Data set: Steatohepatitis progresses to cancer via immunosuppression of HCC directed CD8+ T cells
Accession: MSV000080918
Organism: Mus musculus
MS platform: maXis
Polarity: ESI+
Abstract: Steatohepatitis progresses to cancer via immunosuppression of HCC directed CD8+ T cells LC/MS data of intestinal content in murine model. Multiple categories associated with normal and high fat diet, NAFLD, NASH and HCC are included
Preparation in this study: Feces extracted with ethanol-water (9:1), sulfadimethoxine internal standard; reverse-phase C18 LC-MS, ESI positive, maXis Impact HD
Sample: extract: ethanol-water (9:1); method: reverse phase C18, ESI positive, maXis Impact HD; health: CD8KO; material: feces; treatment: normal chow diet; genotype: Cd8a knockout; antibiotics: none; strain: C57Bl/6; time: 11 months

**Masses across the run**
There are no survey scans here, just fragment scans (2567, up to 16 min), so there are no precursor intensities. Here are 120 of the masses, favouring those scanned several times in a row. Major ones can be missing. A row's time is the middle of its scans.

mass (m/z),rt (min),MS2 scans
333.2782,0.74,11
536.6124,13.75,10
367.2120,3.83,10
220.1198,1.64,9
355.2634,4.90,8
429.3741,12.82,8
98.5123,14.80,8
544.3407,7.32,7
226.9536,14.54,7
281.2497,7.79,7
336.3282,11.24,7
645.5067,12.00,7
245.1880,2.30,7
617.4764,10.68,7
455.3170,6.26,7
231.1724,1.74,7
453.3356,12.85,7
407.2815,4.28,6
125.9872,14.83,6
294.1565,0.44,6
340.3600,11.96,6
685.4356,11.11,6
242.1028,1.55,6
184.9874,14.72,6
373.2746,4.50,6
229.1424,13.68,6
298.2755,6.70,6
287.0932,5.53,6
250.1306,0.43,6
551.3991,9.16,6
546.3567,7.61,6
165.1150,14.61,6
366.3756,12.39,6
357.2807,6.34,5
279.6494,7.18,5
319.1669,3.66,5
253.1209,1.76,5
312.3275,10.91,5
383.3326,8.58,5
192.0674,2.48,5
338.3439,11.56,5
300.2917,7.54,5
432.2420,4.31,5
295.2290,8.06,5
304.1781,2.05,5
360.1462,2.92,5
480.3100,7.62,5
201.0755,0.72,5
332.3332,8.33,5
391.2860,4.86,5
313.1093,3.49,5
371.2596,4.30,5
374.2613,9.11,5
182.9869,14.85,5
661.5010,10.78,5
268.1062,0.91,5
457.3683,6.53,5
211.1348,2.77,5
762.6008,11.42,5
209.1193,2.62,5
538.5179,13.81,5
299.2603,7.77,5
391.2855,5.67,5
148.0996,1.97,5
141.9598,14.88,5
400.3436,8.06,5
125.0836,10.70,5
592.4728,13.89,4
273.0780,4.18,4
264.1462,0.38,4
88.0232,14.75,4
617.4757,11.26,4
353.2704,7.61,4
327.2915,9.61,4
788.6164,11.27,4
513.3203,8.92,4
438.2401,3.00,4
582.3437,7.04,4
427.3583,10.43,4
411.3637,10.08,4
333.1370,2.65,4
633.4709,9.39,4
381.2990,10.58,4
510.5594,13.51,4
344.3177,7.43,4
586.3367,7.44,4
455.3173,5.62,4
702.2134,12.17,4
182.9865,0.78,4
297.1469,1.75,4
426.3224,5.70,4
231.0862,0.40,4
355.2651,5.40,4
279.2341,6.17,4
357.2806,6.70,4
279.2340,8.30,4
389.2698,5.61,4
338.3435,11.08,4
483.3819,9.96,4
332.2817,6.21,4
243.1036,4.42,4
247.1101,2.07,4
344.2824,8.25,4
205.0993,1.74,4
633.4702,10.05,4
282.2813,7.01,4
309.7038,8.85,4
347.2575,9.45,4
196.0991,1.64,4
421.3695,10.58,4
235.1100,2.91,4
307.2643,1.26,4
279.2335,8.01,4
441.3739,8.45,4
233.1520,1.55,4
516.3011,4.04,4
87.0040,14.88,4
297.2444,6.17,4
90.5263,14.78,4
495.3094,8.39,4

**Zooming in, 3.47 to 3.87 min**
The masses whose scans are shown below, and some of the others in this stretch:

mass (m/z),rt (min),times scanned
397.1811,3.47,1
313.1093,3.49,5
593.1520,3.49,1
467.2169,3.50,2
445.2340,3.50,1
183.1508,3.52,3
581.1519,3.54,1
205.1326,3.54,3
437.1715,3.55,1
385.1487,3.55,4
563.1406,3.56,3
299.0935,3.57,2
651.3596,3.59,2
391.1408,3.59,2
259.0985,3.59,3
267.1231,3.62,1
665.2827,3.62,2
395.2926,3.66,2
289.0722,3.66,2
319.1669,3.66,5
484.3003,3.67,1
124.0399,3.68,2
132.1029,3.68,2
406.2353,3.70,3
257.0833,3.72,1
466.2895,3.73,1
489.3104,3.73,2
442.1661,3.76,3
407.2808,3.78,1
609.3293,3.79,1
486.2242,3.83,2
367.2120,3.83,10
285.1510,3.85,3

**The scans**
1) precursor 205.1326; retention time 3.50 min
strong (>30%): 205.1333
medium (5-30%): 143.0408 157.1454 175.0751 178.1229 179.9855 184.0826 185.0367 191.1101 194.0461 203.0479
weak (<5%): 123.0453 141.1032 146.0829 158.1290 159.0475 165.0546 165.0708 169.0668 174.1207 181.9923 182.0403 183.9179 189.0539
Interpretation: Tentative composition C10H18N2NaO+. This scan alone may not settle the call.

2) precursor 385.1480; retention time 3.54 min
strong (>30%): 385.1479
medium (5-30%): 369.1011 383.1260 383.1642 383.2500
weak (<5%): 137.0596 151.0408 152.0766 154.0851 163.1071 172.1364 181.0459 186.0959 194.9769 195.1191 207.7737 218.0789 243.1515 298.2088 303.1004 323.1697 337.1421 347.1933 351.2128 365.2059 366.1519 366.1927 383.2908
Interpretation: Tentative composition C16H26NaO9+. This ion alone may not settle the call.

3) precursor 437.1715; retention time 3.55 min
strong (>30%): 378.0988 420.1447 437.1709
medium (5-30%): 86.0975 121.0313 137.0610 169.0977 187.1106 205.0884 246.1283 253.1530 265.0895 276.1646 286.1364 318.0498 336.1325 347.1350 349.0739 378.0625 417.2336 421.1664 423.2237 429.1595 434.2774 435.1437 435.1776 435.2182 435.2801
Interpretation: Neutral losses: NH3 to 420.1447, C3H9N to 378.0988. Low-mass fragments fit 86.0975 C5H12N+. Ranked ion formulas (unconfirmed): C24H25N2O6+ 0.26; C16H29N4O8S+ 0.11.

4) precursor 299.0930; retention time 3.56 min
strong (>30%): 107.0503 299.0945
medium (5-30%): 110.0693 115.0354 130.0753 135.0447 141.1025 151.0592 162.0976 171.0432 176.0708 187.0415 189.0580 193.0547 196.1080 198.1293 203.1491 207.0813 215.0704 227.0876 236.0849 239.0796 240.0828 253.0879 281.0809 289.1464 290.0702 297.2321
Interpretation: The ion is C17H15O5+.
Peaks: 107.0503 C7H7O+ | 135.0447 C8H7O2+ | 171.0432 C11H7O2+ | 187.0415 C11H7O3+ | 207.0813 C15H11O+ loss of C2H4O4 | 215.0704 C13H11O3+ loss of C4H4O2 | 253.0879 C16H13O3+ loss of CH2O2 | 281.0809 C17H13O4+ loss of H2O | 299.0945 C17H15O5+ precursor

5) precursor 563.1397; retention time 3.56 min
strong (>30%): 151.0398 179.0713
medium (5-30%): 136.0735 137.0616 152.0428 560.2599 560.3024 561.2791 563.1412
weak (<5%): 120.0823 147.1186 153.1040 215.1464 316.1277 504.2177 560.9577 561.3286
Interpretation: Tentative composition C26H27O14+.
Peaks: 137.0616 C8H9O2+ | 147.1186 C11H15+ | 151.0398 C8H7O3+ | 179.0713 C10H11O3+ | 215.1464 C15H19O+ | 563.1412 C26H27O14+ precursor

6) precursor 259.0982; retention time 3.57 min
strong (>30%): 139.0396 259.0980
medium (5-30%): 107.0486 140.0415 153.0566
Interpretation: The ion is C15H15O4+.
Peaks: 107.0486 C7H7O+ | 139.0396 C7H7O3+ | 153.0566 C8H9O3+ | 259.0980 C15H15O4+ precursor

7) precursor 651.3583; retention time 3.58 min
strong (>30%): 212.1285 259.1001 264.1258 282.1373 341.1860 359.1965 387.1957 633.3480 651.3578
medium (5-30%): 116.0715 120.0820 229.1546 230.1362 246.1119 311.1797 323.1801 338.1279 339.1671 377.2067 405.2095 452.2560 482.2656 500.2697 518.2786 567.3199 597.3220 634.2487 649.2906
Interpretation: Neutral losses: H2O to 633.3480. Low-mass fragments fit 120.0820 C8H10N+, 116.0715 C5H10NO2+. Often a marker: 120.0820 (phenylalanine immonium); isomers are possible. Ranked ion formulas (unconfirmed): C39H47N4O5+ 0.13.

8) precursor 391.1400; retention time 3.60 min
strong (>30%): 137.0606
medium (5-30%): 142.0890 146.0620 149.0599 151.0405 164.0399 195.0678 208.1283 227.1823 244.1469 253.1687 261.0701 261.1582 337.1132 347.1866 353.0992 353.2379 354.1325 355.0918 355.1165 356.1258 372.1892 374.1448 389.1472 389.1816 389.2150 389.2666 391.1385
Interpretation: Tentative composition C20H23O8+.
Structure candidates for C20H22O8 [M+H]+, most likely first: COc1cc(C2Oc3c(OC)cc(C(=O)C(O)CO)cc3C2CO)ccc1O (0.15) | COc1cc(CC2(O)COC(=O)C2(O)Cc2ccc(O)c(OC)c2)ccc1O (0.05) | something else (0.80)
Peaks: 137.0606 C8H9O2+ | 149.0599 C9H9O2+ | 151.0405 C8H7O3+ | 195.0678 C10H11O4+ | 355.1165 C20H19O6+ loss of 2 H2O | 391.1385 C20H23O8+ precursor

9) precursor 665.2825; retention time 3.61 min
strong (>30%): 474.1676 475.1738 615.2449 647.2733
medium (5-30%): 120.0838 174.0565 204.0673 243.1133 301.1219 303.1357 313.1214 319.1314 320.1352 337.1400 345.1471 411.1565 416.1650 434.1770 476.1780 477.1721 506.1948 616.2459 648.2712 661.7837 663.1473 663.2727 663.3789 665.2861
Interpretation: Neutral losses: H2O to 647.2733. Ranked ion formulas (unconfirmed): C28H45N2O16+ 0.21.

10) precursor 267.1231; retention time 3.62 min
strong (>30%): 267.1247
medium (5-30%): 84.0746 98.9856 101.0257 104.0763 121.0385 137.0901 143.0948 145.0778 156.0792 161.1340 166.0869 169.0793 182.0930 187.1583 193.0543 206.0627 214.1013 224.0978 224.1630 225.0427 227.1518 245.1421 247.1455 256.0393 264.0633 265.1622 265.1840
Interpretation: Tentative composition C12H20NaO5+. This ion alone may not settle the call.

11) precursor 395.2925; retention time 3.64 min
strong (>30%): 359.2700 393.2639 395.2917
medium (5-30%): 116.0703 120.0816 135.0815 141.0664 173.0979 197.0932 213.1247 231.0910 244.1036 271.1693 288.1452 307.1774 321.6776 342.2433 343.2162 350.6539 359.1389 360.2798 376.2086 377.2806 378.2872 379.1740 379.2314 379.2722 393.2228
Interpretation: Tentative composition C22H39N2O4+. This scan alone may not settle the call.

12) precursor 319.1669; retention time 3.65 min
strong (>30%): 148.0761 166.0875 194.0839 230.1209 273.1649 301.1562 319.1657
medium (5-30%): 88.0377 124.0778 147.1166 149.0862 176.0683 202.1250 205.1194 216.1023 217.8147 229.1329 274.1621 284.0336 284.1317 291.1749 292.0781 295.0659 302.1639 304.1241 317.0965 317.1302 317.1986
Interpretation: Likely formula C17H22N2O4 ([M+H]+, ion C17H23N2O4+).
Peaks: 124.0778 C7H10NO+ | 147.1166 C11H15+ | 148.0761 C9H10NO+ | 166.0875 C9H12NO2+ | 194.0839 C10H12NO3+ | 202.1250 C13H16NO+ | 205.1194 C8H17N2O4+ | 216.1023 C13H14NO2+ | 229.1329 C14H17N2O+ loss of C3H6O3 | 230.1209 C14H16NO2+ loss of C3H7NO2 | 284.1317 C17H18NO3+ loss of H2O + NH3 | 291.1749 C16H23N2O3+ loss of CO | 301.1562 C17H21N2O3+ loss of H2O | 319.1657 C17H23N2O4+ precursor

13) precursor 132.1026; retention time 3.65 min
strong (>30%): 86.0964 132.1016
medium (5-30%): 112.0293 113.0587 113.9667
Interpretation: [M+H]+ of C6H13NO2; a weak lead is Leucine, CC(C)CC(N)C(=O)O or something close to it. Likely class: Carboxylic acids and derivatives.
Peaks: 86.0964 C5H12N+ loss of CH2O2 | 132.1016 C6H14NO2+ precursor

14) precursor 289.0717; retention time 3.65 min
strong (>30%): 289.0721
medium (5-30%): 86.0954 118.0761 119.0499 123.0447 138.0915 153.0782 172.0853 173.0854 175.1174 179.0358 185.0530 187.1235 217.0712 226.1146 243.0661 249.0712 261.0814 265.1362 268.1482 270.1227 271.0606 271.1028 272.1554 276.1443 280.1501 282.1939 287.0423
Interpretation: Neutral losses: H2O to 271.0606, CH2O2 to 243.0661. Low-mass fragments fit 86.0954 C5H12N+. Often a marker: 86.0954 (leucine or isoleucine immonium); isomers are possible.

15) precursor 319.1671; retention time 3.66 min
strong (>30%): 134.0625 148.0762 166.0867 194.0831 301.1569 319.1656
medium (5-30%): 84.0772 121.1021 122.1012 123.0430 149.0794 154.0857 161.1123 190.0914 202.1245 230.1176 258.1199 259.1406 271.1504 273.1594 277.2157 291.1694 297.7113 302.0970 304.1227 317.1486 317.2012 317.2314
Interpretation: Likely formula C17H22N2O4 ([M+H]+, ion C17H23N2O4+).
Structure candidates for C17H22N2O4 [M+H]+, most likely first: CCc1c(Cc2[nH]c(C(=O)O)c(C)c2CC)[nH]c(C(=O)O)c1C (0.31) | CCc1c(Cc2[nH]c(C(=O)O)c(CC)c2C)[nH]c(C(=O)O)c1C (0.04) | something else (0.65)
Peaks: 121.1021 C9H13+ | 123.0430 C7H7O2+ | 134.0625 C8H8NO+ | 148.0762 C9H10NO+ | 154.0857 C8H12NO2+ | 166.0867 C9H12NO2+ | 194.0831 C10H12NO3+ | 202.1245 C13H16NO+ | 230.1176 C14H16NO2+ loss of C3H7NO2 | 273.1594 C16H21N2O2+ loss of CH2O2 | 291.1694 C16H23N2O3+ loss of CO | 301.1569 C17H21N2O3+ loss of H2O | 319.1656 C17H23N2O4+ precursor

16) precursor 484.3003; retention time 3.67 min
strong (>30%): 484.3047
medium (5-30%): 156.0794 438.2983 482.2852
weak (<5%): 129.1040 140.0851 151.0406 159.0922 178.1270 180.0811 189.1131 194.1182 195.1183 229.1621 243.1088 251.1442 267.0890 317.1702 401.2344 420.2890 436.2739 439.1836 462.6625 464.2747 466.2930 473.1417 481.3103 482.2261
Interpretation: Neutral losses: H2O to 466.2930, CH2O2 to 438.2983. Ranked ion formulas (unconfirmed): C28H42N3O2S+ 0.21.

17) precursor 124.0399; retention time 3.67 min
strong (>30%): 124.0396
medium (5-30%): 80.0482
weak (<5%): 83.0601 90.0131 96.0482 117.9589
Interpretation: [M+H]+ of C6H5NO2; a weak lead is nicotinic acid, O=C(O)c1cccnc1 or something close to it.

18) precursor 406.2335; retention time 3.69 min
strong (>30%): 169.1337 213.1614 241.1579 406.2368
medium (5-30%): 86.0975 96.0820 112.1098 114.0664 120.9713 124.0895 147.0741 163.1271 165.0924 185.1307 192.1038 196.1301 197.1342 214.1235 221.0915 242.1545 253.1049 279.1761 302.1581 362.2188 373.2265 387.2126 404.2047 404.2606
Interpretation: Tentative composition C21H32N3O5+. This scan alone may not settle the call.
Peaks: 86.0975 C5H12N+ | 96.0820 C6H10N+ | 114.0664 C4H8N3O+ | 165.0924 C10H13O2+ | 169.1337 C9H17N2O+ | 185.1307 C9H17N2O2+ | 192.1038 C11H14NO2+ | 196.1301 C6H18N3O4+ | 197.1342 C15H17+ | 213.1614 C11H21N2O2+ | 214.1235 C14H16NO+ | 221.0915 C11H13N2O3+ | 242.1545 C16H20NO+ | 279.1761 C20H23O+ | 406.2368 C21H32N3O5+ precursor

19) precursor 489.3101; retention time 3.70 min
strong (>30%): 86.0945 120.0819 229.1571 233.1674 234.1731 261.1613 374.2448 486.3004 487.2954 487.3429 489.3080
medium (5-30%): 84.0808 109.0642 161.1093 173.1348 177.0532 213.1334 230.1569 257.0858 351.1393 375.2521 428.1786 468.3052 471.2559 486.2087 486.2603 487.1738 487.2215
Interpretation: Tentative composition C26H41N4O5+.
Peaks: 84.0808 C5H10N+ | 120.0819 C8H10N+ | 161.1093 C10H13N2+ | 173.1348 C13H17+ | 177.0532 C5H9N2O5+ | 213.1334 C9H17N4O2+ | 229.1571 C11H21N2O3+ | 230.1569 C15H20NO+ | 233.1674 C14H21N2O+ | 257.0858 C16H9N4+ | 261.1613 C15H21N2O2+ | 374.2448 C21H32N3O3+ | 375.2521 C23H35O4+ | 489.3080 C26H41N4O5+ precursor

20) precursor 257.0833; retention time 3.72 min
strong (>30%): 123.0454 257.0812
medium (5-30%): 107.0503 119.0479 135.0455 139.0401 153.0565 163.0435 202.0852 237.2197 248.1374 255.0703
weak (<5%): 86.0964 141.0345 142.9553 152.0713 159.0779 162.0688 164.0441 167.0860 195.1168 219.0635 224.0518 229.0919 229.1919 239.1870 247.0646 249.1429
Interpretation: Likely formula C15H12O4 ([M+H]+, ion C15H13O4+).
Structure candidates for C15H12O4 [M+H]+, most likely first: Dihydrodaidzein, O=C1c2ccc(O)cc2OCC1c1ccc(O)cc1 (0.32) | 6-hydroxy-3-phenoxy-2,3-dihydrochromen-4-one, O=C1c2cc(O)ccc2OCC1Oc1ccccc1 (0.04) | Demethyl medicarpin, Oc1ccc2c(c1)OC1c3ccc(O)cc3OCC21 (0.03) | something else (0.61)
Peaks: 107.0503 C7H7O+ | 123.0454 C7H7O2+ | 135.0455 C8H7O2+ | 139.0401 C7H7O3+ | 153.0565 C8H9O3+ | 167.0860 C13H11+ loss of C2H2O4 | 257.0812 C15H13O4+ precursor

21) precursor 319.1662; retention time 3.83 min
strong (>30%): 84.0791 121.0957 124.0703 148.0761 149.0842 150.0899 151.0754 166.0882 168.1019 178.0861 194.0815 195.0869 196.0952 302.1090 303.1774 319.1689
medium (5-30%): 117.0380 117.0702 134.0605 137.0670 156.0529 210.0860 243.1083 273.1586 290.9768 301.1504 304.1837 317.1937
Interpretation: Tentative composition C17H23N2O4+. This scan alone may not settle the call.

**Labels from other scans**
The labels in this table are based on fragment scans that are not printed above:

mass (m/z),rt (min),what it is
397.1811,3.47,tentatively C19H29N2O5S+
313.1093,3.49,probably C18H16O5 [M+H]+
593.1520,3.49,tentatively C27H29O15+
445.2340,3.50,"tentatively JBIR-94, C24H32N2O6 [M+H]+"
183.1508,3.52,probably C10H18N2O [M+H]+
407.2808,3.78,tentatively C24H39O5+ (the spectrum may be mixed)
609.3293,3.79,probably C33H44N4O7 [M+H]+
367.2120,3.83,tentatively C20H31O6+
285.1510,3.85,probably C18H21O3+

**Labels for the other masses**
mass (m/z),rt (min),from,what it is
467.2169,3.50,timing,probably [M+Na]+ of the molecule that gives 445.2340 (tentatively JBIR-94)
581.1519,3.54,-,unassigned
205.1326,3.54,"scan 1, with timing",probably [M+Na]+ of the molecule that gives 183.1508 (C10H18N2O)
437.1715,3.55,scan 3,unassigned
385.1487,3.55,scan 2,tentatively C16H26NaO9+
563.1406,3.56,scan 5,tentatively C26H27O14+
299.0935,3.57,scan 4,C17H15O5+
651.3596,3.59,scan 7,unassigned
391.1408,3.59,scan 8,tentatively C20H23O8+
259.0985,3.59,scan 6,C15H15O4+
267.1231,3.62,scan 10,tentatively C12H20NaO5+
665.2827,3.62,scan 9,unassigned
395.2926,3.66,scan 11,tentatively C22H39N2O4+
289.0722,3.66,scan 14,unassigned
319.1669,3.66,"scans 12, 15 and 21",probably C17H22N2O4 [M+H]+
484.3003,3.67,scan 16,unassigned
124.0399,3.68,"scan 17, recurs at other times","tentatively nicotinic acid or an isomer, C6H5NO2 [M+H]+ (perhaps background, or a peak's tail)"
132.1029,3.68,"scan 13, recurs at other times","tentatively Leucine or an isomer, C6H13NO2 [M+H]+ (perhaps background, or a peak's tail)"
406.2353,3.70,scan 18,tentatively C21H32N3O5+
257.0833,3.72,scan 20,probably C15H12O4 [M+H]+
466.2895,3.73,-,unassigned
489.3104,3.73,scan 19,tentatively C26H41N4O5+
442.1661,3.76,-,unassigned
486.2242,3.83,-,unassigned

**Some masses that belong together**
- At 3.50 min, 2 masses probably come from one molecule, tentatively JBIR-94 (C24H32N2O6): 445.2340 [M+H]+ and 467.2169 [M+Na]+.
- At 3.52 min, 2 masses probably come from one molecule, C10H18N2O: 183.1508 [M+H]+ and 205.1326 [M+Na]+.